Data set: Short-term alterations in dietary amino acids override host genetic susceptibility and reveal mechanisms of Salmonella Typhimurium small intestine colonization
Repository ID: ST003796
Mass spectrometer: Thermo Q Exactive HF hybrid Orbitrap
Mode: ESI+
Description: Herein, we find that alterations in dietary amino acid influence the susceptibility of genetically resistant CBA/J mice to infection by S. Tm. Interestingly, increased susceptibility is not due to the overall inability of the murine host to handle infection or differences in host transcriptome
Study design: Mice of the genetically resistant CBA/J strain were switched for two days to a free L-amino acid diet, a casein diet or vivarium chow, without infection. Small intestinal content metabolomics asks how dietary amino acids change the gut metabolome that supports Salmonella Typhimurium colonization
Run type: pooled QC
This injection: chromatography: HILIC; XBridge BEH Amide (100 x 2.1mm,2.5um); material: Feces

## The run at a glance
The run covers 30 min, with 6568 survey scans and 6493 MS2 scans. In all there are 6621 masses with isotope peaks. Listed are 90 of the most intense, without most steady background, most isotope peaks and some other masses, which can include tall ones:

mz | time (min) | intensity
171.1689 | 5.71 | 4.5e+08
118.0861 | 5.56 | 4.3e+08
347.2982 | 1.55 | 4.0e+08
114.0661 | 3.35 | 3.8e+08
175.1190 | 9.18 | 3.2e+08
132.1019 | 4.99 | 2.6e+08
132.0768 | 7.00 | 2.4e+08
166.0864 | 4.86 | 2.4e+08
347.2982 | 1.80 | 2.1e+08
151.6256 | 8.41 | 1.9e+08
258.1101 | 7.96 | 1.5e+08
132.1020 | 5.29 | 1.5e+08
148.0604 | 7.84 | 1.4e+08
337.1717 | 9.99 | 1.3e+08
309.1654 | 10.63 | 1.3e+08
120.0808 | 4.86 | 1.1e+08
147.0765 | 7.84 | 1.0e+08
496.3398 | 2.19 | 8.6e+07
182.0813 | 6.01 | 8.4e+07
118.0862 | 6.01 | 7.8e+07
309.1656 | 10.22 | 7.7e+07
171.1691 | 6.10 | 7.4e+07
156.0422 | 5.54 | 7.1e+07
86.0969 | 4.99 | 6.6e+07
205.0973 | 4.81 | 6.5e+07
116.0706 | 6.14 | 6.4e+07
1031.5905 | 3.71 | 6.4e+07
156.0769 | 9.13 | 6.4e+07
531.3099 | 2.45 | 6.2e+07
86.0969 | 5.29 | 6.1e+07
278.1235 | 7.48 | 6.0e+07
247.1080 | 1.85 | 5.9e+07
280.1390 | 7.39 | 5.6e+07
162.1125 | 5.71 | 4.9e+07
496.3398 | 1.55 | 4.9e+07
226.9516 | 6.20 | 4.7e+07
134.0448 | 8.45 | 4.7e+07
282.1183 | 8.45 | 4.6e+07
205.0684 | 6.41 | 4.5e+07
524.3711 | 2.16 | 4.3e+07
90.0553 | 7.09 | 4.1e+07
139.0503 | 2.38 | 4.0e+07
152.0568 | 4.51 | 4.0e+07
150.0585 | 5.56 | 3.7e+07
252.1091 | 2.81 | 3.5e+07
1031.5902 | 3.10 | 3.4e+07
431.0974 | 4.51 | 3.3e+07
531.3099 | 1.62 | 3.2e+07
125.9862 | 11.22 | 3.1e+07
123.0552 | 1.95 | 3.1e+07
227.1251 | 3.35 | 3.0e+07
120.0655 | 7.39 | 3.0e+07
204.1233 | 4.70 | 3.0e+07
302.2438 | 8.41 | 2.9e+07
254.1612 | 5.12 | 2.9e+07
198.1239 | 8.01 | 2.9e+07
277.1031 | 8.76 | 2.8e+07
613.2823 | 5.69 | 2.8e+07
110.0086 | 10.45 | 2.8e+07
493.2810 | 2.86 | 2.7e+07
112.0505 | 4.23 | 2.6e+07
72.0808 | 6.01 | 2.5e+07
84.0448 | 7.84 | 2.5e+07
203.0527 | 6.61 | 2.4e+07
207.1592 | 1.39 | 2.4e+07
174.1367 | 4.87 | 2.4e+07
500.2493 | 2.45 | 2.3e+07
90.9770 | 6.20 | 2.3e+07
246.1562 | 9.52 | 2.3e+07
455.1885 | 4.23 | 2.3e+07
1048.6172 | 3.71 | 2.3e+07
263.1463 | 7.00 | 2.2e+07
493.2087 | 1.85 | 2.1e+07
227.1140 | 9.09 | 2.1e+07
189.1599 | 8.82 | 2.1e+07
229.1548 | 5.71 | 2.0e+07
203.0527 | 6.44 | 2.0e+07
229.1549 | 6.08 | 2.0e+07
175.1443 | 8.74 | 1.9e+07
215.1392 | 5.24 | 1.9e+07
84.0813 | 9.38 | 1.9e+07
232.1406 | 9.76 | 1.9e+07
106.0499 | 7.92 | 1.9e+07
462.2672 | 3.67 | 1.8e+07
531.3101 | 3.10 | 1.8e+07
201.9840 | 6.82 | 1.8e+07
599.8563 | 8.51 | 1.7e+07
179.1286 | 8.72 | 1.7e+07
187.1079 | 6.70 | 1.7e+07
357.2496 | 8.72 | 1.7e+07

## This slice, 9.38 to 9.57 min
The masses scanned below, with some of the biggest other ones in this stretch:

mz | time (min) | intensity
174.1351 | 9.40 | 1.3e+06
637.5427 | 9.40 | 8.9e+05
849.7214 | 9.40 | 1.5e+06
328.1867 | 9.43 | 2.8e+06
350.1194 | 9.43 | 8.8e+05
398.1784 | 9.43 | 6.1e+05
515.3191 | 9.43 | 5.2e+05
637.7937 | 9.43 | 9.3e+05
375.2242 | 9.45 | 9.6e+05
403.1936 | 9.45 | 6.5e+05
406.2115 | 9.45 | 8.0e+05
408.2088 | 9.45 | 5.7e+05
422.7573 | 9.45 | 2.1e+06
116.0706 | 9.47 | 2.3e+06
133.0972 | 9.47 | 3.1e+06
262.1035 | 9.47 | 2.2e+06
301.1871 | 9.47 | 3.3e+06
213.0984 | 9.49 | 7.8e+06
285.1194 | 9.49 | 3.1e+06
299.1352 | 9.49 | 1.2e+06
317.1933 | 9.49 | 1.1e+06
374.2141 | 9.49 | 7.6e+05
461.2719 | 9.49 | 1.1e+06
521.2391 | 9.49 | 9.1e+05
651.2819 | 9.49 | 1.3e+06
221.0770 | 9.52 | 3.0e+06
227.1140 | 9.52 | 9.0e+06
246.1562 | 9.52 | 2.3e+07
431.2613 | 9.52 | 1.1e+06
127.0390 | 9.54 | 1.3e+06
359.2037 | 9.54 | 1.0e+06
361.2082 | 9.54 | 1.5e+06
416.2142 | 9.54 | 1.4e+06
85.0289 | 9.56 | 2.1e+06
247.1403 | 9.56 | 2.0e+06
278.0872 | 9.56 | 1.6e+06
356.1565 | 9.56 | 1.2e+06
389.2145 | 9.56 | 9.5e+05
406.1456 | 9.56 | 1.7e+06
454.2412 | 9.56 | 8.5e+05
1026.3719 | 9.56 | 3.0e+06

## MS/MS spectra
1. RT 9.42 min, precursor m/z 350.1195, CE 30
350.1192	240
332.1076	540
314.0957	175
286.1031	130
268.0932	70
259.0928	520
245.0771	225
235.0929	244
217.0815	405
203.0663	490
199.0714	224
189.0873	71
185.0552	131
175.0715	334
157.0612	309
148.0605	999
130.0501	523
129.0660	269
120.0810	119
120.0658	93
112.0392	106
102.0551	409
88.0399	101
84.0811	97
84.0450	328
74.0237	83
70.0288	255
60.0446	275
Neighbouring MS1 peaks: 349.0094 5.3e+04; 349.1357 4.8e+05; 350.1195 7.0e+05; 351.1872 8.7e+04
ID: Ion C12H20N3O9+, likely [M+H]+ of C12H19N3O9; structure open.
Structure candidates for C12H19N3O9 [M+H]+, most likely first: 0.12 NC(CC(=O)NC(CO)C(=O)NC(CCC(=O)O)C(=O)O)C(=O)O (in silico); 0.04 Asp-Ser-Glu, NC(CC(=O)O)C(=O)NC(CO)C(=O)NC(CCC(=O)O)C(=O)O; 0.84 not listed
Annotated peaks: m/z 60.0446 C2H6NO+; m/z 70.0288 C3H4NO+; m/z 74.0237 C2H4NO2+; m/z 84.0450 C4H6NO+; m/z 84.0811 C5H10N+; m/z 88.0399 C3H6NO2+; m/z 102.0551 C4H8NO2+; m/z 112.0392 C5H6NO2+; m/z 120.0658 C4H10NO3+; m/z 120.0810 C8H10N+; m/z 129.0660 C5H9N2O2+; m/z 130.0501 C5H8NO3+; m/z 148.0605 C5H10NO4+; m/z 157.0612 C6H9N2O3+; m/z 175.0715 C6H11N2O4+; m/z 185.0552 C7H9N2O4+; m/z 189.0873 C7H13N2O4+; m/z 199.0714 C8H11N2O4+; m/z 203.0663 C7H11N2O5+; m/z 217.0815 C8H13N2O5+; m/z 235.0929 C8H15N2O6+; m/z 245.0771 C9H13N2O6+; m/z 259.0928 C10H15N2O6+ (loss of C2H5NO3); m/z 268.0932 C11H14N3O5+; m/z 286.1031 C11H16N3O6+ (loss of CH2O2 + H2O); m/z 350.1192 C12H20N3O9+ precursor

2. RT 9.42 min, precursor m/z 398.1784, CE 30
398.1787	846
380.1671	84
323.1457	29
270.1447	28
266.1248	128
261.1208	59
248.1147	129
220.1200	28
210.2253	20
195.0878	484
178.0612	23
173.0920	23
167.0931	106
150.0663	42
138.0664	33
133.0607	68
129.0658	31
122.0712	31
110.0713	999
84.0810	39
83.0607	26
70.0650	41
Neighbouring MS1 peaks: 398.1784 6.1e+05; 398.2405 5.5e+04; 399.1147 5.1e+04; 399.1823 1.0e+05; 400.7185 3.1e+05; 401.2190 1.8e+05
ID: Ion C15H24N7O6+, likely [M+H]+ of C15H23N7O6; structure open. Class: Polypeptides.
Structure candidates for C15H23N7O6 [M+H]+, most likely first: 0.17 CC(NC(=O)CNC(=O)C(N)Cc1cnc[nH]1)C(=O)NCC(=O)NCC(=O)O (in silico); 0.83 not listed
Annotated peaks: m/z 70.0650 C4H8N+; m/z 110.0713 C5H8N3+; m/z 133.0607 C4H9N2O3+; m/z 150.0663 C7H8N3O+; m/z 167.0931 C7H11N4O+; m/z 195.0878 C8H11N4O2+; m/z 248.1147 C11H14N5O2+; m/z 266.1248 C11H16N5O3+; m/z 380.1671 C15H22N7O5+ (loss of H2O); m/z 398.1787 C15H24N7O6+ precursor

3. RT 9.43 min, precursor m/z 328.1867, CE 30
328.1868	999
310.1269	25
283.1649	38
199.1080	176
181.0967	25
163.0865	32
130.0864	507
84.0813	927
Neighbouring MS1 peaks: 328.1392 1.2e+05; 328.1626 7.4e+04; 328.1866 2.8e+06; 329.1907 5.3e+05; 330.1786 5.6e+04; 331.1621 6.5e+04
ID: Tentative composition C15H26N3O5+. Class: Carboxylic acids and derivatives.
Annotated peaks: m/z 84.0813 C5H10N+; m/z 130.0864 C6H12NO2+; m/z 199.1080 C9H15N2O3+; m/z 283.1649 C14H23N2O4+ (loss of CH3NO); m/z 328.1868 C15H26N3O5+ precursor

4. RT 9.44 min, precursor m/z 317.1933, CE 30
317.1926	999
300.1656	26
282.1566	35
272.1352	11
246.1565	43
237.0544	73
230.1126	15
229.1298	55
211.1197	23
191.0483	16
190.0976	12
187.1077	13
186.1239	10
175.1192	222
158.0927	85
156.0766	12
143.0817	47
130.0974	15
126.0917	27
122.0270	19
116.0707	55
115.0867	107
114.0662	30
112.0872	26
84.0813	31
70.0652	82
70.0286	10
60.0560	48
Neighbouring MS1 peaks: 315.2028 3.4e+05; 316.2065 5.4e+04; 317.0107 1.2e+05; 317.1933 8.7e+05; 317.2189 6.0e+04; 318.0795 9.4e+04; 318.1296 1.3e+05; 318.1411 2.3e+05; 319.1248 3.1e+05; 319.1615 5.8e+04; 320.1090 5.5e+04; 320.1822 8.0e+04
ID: Ion C12H25N6O4+, likely [M+H]+ of C12H24N6O4; structure open.
Structure candidates for C12H24N6O4 [M+H]+, most likely first: 0.29 alanylalanylarginine, CC(N)C(=O)NC(C)C(=O)NC(CCCN=C(N)N)C(=O)O; 0.04 CNCC(=O)NC(C)C(=O)NC(CCCN=C(N)N)C(=O)O; 0.67 not listed
Annotated peaks: m/z 70.0286 C3H4NO+; m/z 70.0652 C4H8N+; m/z 84.0813 C5H10N+; m/z 112.0872 C5H10N3+; m/z 114.0662 C4H8N3O+; m/z 115.0867 C5H11N2O+; m/z 116.0707 C5H10NO2+; m/z 126.0917 C7H12NO+; m/z 130.0974 C5H12N3O+; m/z 143.0817 C6H11N2O2+; m/z 156.0766 C6H10N3O2+; m/z 158.0927 C6H12N3O2+; m/z 175.1192 C6H15N4O2+; m/z 186.1239 C8H16N3O2+; m/z 187.1077 C8H15N2O3+; m/z 190.0976 C10H12N3O+; m/z 211.1197 C9H15N4O2+; m/z 229.1298 C9H17N4O3+ (loss of C3H8N2O); m/z 246.1565 C9H20N5O3+ (loss of C3H5NO); m/z 272.1352 C10H18N5O4+ (loss of C2H7N); m/z 282.1566 C12H20N5O3+ (loss of H2O + NH3); m/z 317.1926 C12H25N6O4+ precursor

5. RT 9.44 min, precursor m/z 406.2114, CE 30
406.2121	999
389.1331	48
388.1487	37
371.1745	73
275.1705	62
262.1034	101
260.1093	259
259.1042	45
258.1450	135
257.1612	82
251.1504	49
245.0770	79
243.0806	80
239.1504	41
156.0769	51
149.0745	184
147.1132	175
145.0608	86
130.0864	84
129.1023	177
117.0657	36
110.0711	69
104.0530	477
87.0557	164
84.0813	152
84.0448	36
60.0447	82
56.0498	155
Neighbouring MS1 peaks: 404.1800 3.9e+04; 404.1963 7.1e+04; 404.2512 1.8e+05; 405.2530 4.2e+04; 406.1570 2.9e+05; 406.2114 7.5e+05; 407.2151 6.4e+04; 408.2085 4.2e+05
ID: Ion C16H32N5O5S+, likely [M+H]+ of C16H31N5O5S; structure open. Class: Polypeptides.
Structure candidates for C16H31N5O5S [M+H]+, most likely first: 0.47 Met-Gln-Lys, CSCCC(N)C(=O)NC(CCC(N)=O)C(=O)NC(CCCCN)C(=O)O; 0.53 not listed
Annotated peaks: m/z 56.0498 C3H6N+; m/z 60.0447 C2H6NO+; m/z 84.0448 C4H6NO+; m/z 84.0813 C5H10N+; m/z 87.0557 C3H7N2O+; m/z 104.0530 C4H10NS+; m/z 110.0711 C5H8N3+; m/z 117.0657 C4H9N2O2+; m/z 129.1023 C6H13N2O+; m/z 130.0864 C6H12NO2+; m/z 145.0608 C5H9N2O3+; m/z 147.1132 C6H15N2O2+; m/z 149.0745 C5H13N2OS+; m/z 156.0769 C6H10N3O2+; m/z 239.1504 C11H19N4O2+; m/z 243.0806 C10H15N2O3S+; m/z 251.1504 C12H19N4O2+; m/z 257.1612 C11H21N4O3+; m/z 258.1450 C11H20N3O4+; m/z 259.1042 C9H15N4O5+; m/z 260.1093 C13H16N4S+•; m/z 371.1745 C16H27N4O4S+ (loss of H2O + NH3); m/z 406.2121 C16H32N5O5S+ precursor

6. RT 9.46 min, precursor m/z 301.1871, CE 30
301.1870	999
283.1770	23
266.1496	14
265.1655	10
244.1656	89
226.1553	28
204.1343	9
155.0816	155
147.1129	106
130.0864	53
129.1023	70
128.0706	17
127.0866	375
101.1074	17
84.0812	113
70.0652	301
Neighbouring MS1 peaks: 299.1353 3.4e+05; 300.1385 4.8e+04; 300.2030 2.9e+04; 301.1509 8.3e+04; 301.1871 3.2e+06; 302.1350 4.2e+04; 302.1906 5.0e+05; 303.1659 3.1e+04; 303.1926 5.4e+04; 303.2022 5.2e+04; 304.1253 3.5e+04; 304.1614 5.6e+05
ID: The ion is C13H25N4O4+. Class: Polypeptides.
Annotated peaks: m/z 70.0652 C4H8N+; m/z 84.0812 C5H10N+; m/z 101.1074 C5H13N2+; m/z 127.0866 C6H11N2O+; m/z 128.0706 C6H10NO2+; m/z 129.1023 C6H13N2O+; m/z 130.0864 C6H12NO2+; m/z 147.1129 C6H15N2O2+; m/z 155.0816 C7H11N2O2+; m/z 226.1553 C11H20N3O2+ (loss of C2H5NO2); m/z 244.1656 C11H22N3O3+ (loss of C2H3NO); m/z 283.1770 C13H23N4O3+ (loss of H2O); m/z 301.1870 C13H25N4O4+ precursor

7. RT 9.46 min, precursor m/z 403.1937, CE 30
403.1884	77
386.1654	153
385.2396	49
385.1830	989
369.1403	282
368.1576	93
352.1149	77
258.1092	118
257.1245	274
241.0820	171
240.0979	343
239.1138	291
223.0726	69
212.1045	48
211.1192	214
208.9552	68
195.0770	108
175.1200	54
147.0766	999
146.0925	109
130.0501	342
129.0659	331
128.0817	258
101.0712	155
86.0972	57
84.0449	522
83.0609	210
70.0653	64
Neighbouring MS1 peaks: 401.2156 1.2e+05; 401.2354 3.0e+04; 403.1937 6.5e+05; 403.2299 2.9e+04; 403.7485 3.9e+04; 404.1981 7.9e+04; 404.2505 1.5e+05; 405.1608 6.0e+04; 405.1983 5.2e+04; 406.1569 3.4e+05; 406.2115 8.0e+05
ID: Tentatively Gln-Gln-Gln, NC(=O)CCC(N)C(=O)NC(CCC(N)=O)C(=O)NC(CCC(N)=O)C(=O)O or a related isomer (C15H26N6O7, [M+H]+).
Structure candidates for C15H26N6O7 [M+H]+, most likely first: 0.38 Gln-Gln-Gln, NC(=O)CCC(N)C(=O)NC(CCC(N)=O)C(=O)NC(CCC(N)=O)C(=O)O; 0.62 not listed
Annotated peaks: m/z 70.0653 C4H8N+; m/z 83.0609 C4H7N2+; m/z 84.0449 C4H6NO+; m/z 86.0972 C5H12N+; m/z 101.0712 C4H9N2O+; m/z 128.0817 C5H10N3O+; m/z 129.0659 C5H9N2O2+; m/z 130.0501 C5H8NO3+; m/z 146.0925 C5H12N3O2+; m/z 147.0766 C5H11N2O3+; m/z 175.1200 C6H15N4O2+; m/z 195.0770 C9H11N2O3+; m/z 211.1192 C9H15N4O2+; m/z 239.1138 C10H15N4O3+; m/z 240.0979 C10H14N3O4+; m/z 241.0820 C10H13N2O5+; m/z 257.1245 C10H17N4O4+; m/z 258.1092 C10H16N3O5+; m/z 368.1576 C15H22N5O6+ (loss of H2O + NH3); m/z 385.1830 C15H25N6O6+ (loss of H2O)

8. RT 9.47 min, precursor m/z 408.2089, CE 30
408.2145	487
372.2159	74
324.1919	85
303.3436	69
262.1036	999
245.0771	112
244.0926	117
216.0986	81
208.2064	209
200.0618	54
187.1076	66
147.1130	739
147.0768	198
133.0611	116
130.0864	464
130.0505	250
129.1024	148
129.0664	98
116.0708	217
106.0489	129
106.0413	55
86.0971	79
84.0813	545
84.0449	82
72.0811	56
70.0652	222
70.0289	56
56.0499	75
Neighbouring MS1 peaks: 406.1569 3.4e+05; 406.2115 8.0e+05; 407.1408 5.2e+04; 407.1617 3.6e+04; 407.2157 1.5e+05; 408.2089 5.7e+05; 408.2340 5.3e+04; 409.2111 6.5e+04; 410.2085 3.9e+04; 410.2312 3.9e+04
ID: Ion C16H32N5O5S+, likely [M+H]+ of C16H31N5O5S; structure open. The selected precursor is its M+2 isotope peak.

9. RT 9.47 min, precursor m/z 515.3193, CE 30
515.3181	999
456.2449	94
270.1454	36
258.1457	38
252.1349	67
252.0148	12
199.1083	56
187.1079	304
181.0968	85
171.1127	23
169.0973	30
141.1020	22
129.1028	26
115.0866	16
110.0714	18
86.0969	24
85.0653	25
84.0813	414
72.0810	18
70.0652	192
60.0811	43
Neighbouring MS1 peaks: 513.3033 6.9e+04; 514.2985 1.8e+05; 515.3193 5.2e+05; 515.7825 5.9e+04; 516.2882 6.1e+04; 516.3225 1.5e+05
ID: Tentative composition C23H43N6O7+. This spectrum alone may not be enough to confirm it.
Annotated peaks: m/z 60.0811 C3H10N+; m/z 70.0652 C4H8N+; m/z 72.0810 C4H10N+; m/z 84.0813 C5H10N+; m/z 85.0653 C5H9O+; m/z 86.0969 C5H12N+; m/z 110.0714 C5H8N3+; m/z 129.1028 C6H13N2O+; m/z 141.1020 C7H13N2O+; m/z 169.0973 C8H13N2O2+; m/z 171.1127 C8H15N2O2+; m/z 181.0968 C9H13N2O2+; m/z 187.1079 C8H15N2O3+; m/z 199.1083 C9H15N2O3+; m/z 252.1349 C12H18N3O3+; m/z 258.1457 C11H20N3O4+; m/z 270.1454 C12H20N3O4+; m/z 456.2449 C20H34N5O7+ (loss of C3H9N); m/z 515.3181 C23H43N6O7+ precursor

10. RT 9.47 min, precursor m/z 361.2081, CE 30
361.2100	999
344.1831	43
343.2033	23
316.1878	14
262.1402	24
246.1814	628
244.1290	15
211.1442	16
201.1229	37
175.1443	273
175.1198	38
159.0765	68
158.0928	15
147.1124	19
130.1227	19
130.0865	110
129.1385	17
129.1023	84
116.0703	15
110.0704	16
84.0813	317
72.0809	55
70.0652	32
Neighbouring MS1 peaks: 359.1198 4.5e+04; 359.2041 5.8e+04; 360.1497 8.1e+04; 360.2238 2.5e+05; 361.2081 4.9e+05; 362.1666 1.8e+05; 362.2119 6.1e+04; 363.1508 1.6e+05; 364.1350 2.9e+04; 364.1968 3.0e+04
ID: Ion C15H29N4O6+, likely [M+H]+ of C15H28N4O6; structure open.
Annotated peaks: m/z 70.0652 C4H8N+; m/z 72.0809 C4H10N+; m/z 84.0813 C5H10N+; m/z 129.1023 C6H13N2O+; m/z 130.0865 C6H12NO2+; m/z 159.0765 C6H11N2O3+; m/z 175.1198 C6H15N4O2+; m/z 175.1443 C8H19N2O2+; m/z 201.1229 C9H17N2O3+; m/z 246.1814 C11H24N3O3+; m/z 361.2100 C15H29N4O6+ precursor

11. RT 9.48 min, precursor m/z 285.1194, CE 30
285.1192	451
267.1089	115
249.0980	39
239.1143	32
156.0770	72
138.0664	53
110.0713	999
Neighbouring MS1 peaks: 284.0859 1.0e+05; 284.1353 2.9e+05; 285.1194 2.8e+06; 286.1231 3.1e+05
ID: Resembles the [M+H]+ spectrum of Histidylserine (NC(Cc1c[nH]cn1)C(=O)NC(CO)C(=O)O, m/z 243.1088); the precursor differs by +C2H2O. So [M+H]+ of C11H16N4O5.
Annotated peaks: m/z 110.0713 C5H8N3+; m/z 138.0664 C6H8N3O+; m/z 156.0770 C6H10N3O2+; m/z 239.1143 C10H15N4O3+ (loss of CH2O2); m/z 249.0980 C11H13N4O3+ (loss of 2 H2O); m/z 267.1089 C11H15N4O4+ (loss of H2O); m/z 285.1192 C11H17N4O5+ precursor

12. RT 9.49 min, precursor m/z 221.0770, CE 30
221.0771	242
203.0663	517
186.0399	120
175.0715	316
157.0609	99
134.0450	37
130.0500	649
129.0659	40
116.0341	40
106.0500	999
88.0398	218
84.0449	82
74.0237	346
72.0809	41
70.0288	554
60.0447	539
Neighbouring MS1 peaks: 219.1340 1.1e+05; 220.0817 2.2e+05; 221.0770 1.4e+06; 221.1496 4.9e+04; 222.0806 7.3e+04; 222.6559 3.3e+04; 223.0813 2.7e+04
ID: Ion C7H13N2O6+, likely [M+H]+ of C7H12N2O6; structure open.
Structure candidates for C7H12N2O6 [M+H]+, most likely first: 0.37 beta-Aspartylserine, NC(CC(=O)NC(CO)C(=O)O)C(=O)O; 0.04 Asp-Ser, NC(CC(=O)O)C(=O)NC(CO)C(=O)O; 0.59 not listed
Annotated peaks: m/z 60.0447 C2H6NO+; m/z 70.0288 C3H4NO+; m/z 72.0809 C4H10N+; m/z 74.0237 C2H4NO2+; m/z 84.0449 C4H6NO+; m/z 88.0398 C3H6NO2+; m/z 106.0500 C3H8NO3+; m/z 129.0659 C5H9N2O2+ (loss of C2H4O4); m/z 130.0500 C5H8NO3+ (loss of C2H5NO3); m/z 157.0609 C6H9N2O3+ (loss of CH2O2 + H2O); m/z 175.0715 C6H11N2O4+ (loss of CH2O2); m/z 186.0399 C7H8NO5+ (loss of H2O + NH3); m/z 203.0663 C7H11N2O5+ (loss of H2O); m/z 221.0771 C7H13N2O6+ precursor

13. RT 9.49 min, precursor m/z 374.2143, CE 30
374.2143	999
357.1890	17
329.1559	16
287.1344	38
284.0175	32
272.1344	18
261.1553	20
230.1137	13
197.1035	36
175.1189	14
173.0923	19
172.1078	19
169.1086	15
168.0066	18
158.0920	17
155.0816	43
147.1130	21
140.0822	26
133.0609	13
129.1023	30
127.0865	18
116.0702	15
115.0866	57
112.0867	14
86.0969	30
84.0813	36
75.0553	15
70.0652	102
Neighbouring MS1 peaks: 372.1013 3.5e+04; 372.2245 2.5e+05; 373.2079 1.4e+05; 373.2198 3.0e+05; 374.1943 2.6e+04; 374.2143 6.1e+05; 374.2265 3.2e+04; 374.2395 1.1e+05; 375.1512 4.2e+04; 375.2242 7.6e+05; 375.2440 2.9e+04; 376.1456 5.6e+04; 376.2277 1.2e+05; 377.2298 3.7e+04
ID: Precursor loses NH3 to 357.1890, C2H7N to 329.1559. By mass alone: 173.0923 C7H13N2O3+, 172.1078 C7H14N3O2+, 169.1086 C7H13N4O+, 155.0816 C7H11N2O2+, 147.1130 C6H15N2O2+, 140.0822 C6H10N3O+, 129.1023 C6H13N2O+, 127.0865 C6H11N2O+, 116.0702 C5H10NO2+, 115.0866 C5H11N2O+, 112.0867 C5H10N3+, 86.0969 C5H12N+, 84.0813 C5H10N+, 75.0553 C2H7N2O+, 70.0652 C4H8N+. Tentative formulas, best first: C14H28N7O5+, score 0.22.

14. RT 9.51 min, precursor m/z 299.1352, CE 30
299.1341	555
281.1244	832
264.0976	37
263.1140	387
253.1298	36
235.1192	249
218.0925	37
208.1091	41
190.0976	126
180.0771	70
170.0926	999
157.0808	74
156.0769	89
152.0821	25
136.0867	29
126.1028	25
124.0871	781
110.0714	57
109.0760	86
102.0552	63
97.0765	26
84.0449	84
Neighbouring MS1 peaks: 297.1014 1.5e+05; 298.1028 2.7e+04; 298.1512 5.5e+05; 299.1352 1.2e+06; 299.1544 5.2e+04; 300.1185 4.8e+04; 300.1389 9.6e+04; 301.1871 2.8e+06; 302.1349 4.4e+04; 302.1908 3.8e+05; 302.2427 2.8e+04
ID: Ion C12H19N4O5+, likely [M+H]+ of C12H18N4O5; structure open. Class: Carboxylic acids and derivatives.
Structure candidates for C12H18N4O5 [M+H]+, most likely first: 0.22 Cn1cnc(CC(NC(=O)C(N)CCC(=O)O)C(=O)O)c1 (in silico); 0.78 not listed
Annotated peaks: m/z 84.0449 C4H6NO+; m/z 102.0552 C4H8NO2+; m/z 109.0760 C6H9N2+; m/z 110.0714 C5H8N3+; m/z 124.0871 C6H10N3+; m/z 156.0769 C6H10N3O2+; m/z 170.0926 C7H12N3O2+; m/z 180.0771 C8H10N3O2+; m/z 190.0976 C10H12N3O+; m/z 208.1091 C10H14N3O2+ (loss of C2H5NO3); m/z 235.1192 C11H15N4O2+ (loss of CH2O2 + H2O); m/z 263.1140 C12H15N4O3+ (loss of 2 H2O); m/z 281.1244 C12H17N4O4+ (loss of H2O); m/z 299.1341 C12H19N4O5+ precursor

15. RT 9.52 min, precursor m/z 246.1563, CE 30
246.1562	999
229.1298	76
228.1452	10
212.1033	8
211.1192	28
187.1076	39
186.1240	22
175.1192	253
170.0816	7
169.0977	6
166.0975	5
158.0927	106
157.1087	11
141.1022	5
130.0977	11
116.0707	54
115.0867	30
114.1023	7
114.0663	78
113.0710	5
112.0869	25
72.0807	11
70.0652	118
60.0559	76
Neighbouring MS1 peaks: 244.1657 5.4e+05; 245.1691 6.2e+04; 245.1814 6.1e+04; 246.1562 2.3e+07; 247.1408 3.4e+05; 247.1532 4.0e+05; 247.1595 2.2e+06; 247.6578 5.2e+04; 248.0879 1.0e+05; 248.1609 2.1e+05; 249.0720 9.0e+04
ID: Level 3: related to the [M+H]+ ion of 2-(2-amino-5-carbamimidamidopentanamido)-3-methylpentanoic acid, CCC(C)C(NC(=O)C(N)CCCN=C(N)N)C(=O)O, with -C3H6 (-42.0470 Da). That gives C9H19N5O3 ([M+H]+). Treat the relationship as a lead only.
Annotated peaks: m/z 70.0652 C4H8N+; m/z 72.0807 C4H10N+; m/z 112.0869 C5H10N3+; m/z 114.0663 C4H8N3O+; m/z 115.0867 C5H11N2O+; m/z 116.0707 C5H10NO2+; m/z 130.0977 C5H12N3O+; m/z 141.1022 C7H13N2O+; m/z 157.1087 C6H13N4O+ (loss of C3H7NO2); m/z 158.0927 C6H12N3O2+ (loss of C3H8N2O); m/z 166.0975 C8H12N3O+; m/z 169.0977 C8H13N2O2+ (loss of CH7N3O); m/z 175.1192 C6H15N4O2+ (loss of C3H5NO); m/z 186.1240 C8H16N3O2+ (loss of CH4N2O); m/z 187.1076 C8H15N2O3+ (loss of CH5N3); m/z 211.1192 C9H15N4O2+ (loss of H2O + NH3); m/z 228.1452 C9H18N5O2+ (loss of H2O); m/z 229.1298 C9H17N4O3+ (loss of NH3); m/z 246.1562 C9H20N5O3+ precursor

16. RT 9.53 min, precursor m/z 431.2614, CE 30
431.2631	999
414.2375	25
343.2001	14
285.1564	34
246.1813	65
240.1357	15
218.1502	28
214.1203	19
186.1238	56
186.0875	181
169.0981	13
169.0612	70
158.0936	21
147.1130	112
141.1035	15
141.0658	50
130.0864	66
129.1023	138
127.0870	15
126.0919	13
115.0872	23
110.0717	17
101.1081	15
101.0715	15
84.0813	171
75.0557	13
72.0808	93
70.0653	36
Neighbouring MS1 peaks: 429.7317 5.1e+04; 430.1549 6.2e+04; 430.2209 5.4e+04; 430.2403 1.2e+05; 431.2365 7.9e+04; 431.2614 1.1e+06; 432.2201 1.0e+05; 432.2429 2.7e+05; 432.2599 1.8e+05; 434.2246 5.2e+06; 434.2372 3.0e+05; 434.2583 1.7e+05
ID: Ion C18H35N6O6+, likely [M+H]+ of C18H34N6O6; structure open. Class: Polypeptides.
Structure candidates for C18H34N6O6 [M+H]+, most likely first: 0.15 CC(C)C(NC(=O)C(CCC(N)=O)NC(=O)CN)C(=O)NC(CCCCN)C(=O)O (in silico); 0.85 not listed
Annotated peaks: m/z 70.0653 C4H8N+; m/z 72.0808 C4H10N+; m/z 75.0557 C2H7N2O+; m/z 84.0813 C5H10N+; m/z 101.0715 C4H9N2O+; m/z 101.1081 C5H13N2+; m/z 110.0717 C5H8N3+; m/z 115.0872 C5H11N2O+; m/z 126.0919 C7H12NO+; m/z 127.0870 C6H11N2O+; m/z 129.1023 C6H13N2O+; m/z 130.0864 C6H12NO2+; m/z 141.0658 C6H9N2O2+; m/z 147.1130 C6H15N2O2+; m/z 169.0612 C7H9N2O3+; m/z 169.0981 C8H13N2O2+; m/z 186.0875 C7H12N3O3+; m/z 186.1238 C8H16N3O2+; m/z 218.1502 C9H20N3O3+; m/z 246.1813 C11H24N3O3+; m/z 285.1564 C12H21N4O4+; m/z 431.2631 C18H35N6O6+ precursor

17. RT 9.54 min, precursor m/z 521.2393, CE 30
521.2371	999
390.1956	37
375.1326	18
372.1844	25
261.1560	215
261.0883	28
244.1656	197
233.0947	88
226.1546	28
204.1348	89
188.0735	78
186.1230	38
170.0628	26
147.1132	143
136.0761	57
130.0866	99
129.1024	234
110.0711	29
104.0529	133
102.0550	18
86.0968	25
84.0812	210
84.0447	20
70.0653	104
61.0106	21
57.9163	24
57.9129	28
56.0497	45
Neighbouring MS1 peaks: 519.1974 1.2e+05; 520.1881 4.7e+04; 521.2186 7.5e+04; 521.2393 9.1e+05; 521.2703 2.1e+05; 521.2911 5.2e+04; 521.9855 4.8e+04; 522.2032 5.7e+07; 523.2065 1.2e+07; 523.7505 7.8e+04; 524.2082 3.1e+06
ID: By mass alone: 147.1132 C6H15N2O2+, 136.0761 C8H10NO+, 130.0866 C6H12NO2+, 129.1024 C6H13N2O+, 110.0711 C5H8N3+, 102.0550 C4H8NO2+, 86.0968 C5H12N+, 84.0812 C5H10N+, 84.0447 C4H6NO+, 70.0653 C4H8N+, 56.0497 C3H6N+.

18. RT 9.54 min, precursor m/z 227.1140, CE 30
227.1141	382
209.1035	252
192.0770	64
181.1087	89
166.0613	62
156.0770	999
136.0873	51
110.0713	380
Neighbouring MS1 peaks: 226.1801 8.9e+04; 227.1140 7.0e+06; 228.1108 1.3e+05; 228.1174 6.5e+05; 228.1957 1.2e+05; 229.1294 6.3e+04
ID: The ion is C9H15N4O3+. Class: Carboxylic acids and derivatives.
Annotated peaks: m/z 110.0713 C5H8N3+; m/z 136.0873 C7H10N3+ (loss of C2H5NO3); m/z 156.0770 C6H10N3O2+ (loss of C3H5NO); m/z 166.0613 C7H8N3O2+ (loss of C2H7NO); m/z 181.1087 C8H13N4O+ (loss of CH2O2); m/z 192.0770 C9H10N3O2+ (loss of H2O + NH3); m/z 209.1035 C9H13N4O2+ (loss of H2O); m/z 227.1141 C9H15N4O3+ precursor

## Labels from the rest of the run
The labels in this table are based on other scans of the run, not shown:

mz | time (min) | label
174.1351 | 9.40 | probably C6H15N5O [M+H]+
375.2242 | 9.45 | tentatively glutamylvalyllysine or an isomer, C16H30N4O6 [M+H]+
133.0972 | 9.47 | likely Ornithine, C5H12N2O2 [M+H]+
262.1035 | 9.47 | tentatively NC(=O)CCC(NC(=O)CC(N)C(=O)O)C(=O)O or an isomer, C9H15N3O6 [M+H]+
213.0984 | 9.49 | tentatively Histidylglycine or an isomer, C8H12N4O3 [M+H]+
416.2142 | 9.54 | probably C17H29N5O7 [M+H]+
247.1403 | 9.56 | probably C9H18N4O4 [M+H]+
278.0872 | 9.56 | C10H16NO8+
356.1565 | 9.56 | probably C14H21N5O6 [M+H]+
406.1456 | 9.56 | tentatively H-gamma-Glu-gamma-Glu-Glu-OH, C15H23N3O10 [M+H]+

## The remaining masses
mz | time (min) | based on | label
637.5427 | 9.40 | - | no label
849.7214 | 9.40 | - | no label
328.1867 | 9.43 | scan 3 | tentatively C15H26N3O5+
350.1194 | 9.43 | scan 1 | probably C12H19N3O9 [M+H]+
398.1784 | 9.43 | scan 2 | probably C15H23N7O6 [M+H]+
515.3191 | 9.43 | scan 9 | tentatively C23H43N6O7+
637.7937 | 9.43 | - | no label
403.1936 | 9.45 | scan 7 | tentatively Gln-Gln-Gln or an isomer, C15H26N6O7 [M+H]+
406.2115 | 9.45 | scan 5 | probably C16H31N5O5S [M+H]+
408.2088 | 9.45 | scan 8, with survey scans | probably an isotope peak of 406.2115
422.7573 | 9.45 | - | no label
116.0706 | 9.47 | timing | probably [M+H-NH3]+ of the molecule that gives 133.0972 (likely Ornithine)
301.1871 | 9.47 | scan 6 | C13H25N4O4+
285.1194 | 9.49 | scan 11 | probably C11H16N4O5 [M+H]+
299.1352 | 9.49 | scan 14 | probably C12H18N4O5 [M+H]+
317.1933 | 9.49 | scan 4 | probably C12H24N6O4 [M+H]+
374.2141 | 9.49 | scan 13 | no label
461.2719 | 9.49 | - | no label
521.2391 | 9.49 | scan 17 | no label
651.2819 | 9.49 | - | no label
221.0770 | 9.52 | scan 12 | probably C7H12N2O6 [M+H]+
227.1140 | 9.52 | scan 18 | C9H15N4O3+
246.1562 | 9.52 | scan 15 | probably C9H19N5O3 [M+H]+
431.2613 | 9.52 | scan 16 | probably C18H34N6O6 [M+H]+
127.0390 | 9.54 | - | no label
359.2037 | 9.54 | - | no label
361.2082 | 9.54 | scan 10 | probably C15H28N4O6 [M+H]+
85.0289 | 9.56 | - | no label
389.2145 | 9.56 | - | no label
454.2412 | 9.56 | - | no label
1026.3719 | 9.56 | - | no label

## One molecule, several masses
- At 9.47 min, 2 masses probably come from one molecule, likely Ornithine (C5H12N2O2): 133.0972 [M+H]+ and 116.0706 [M+H-NH3]+.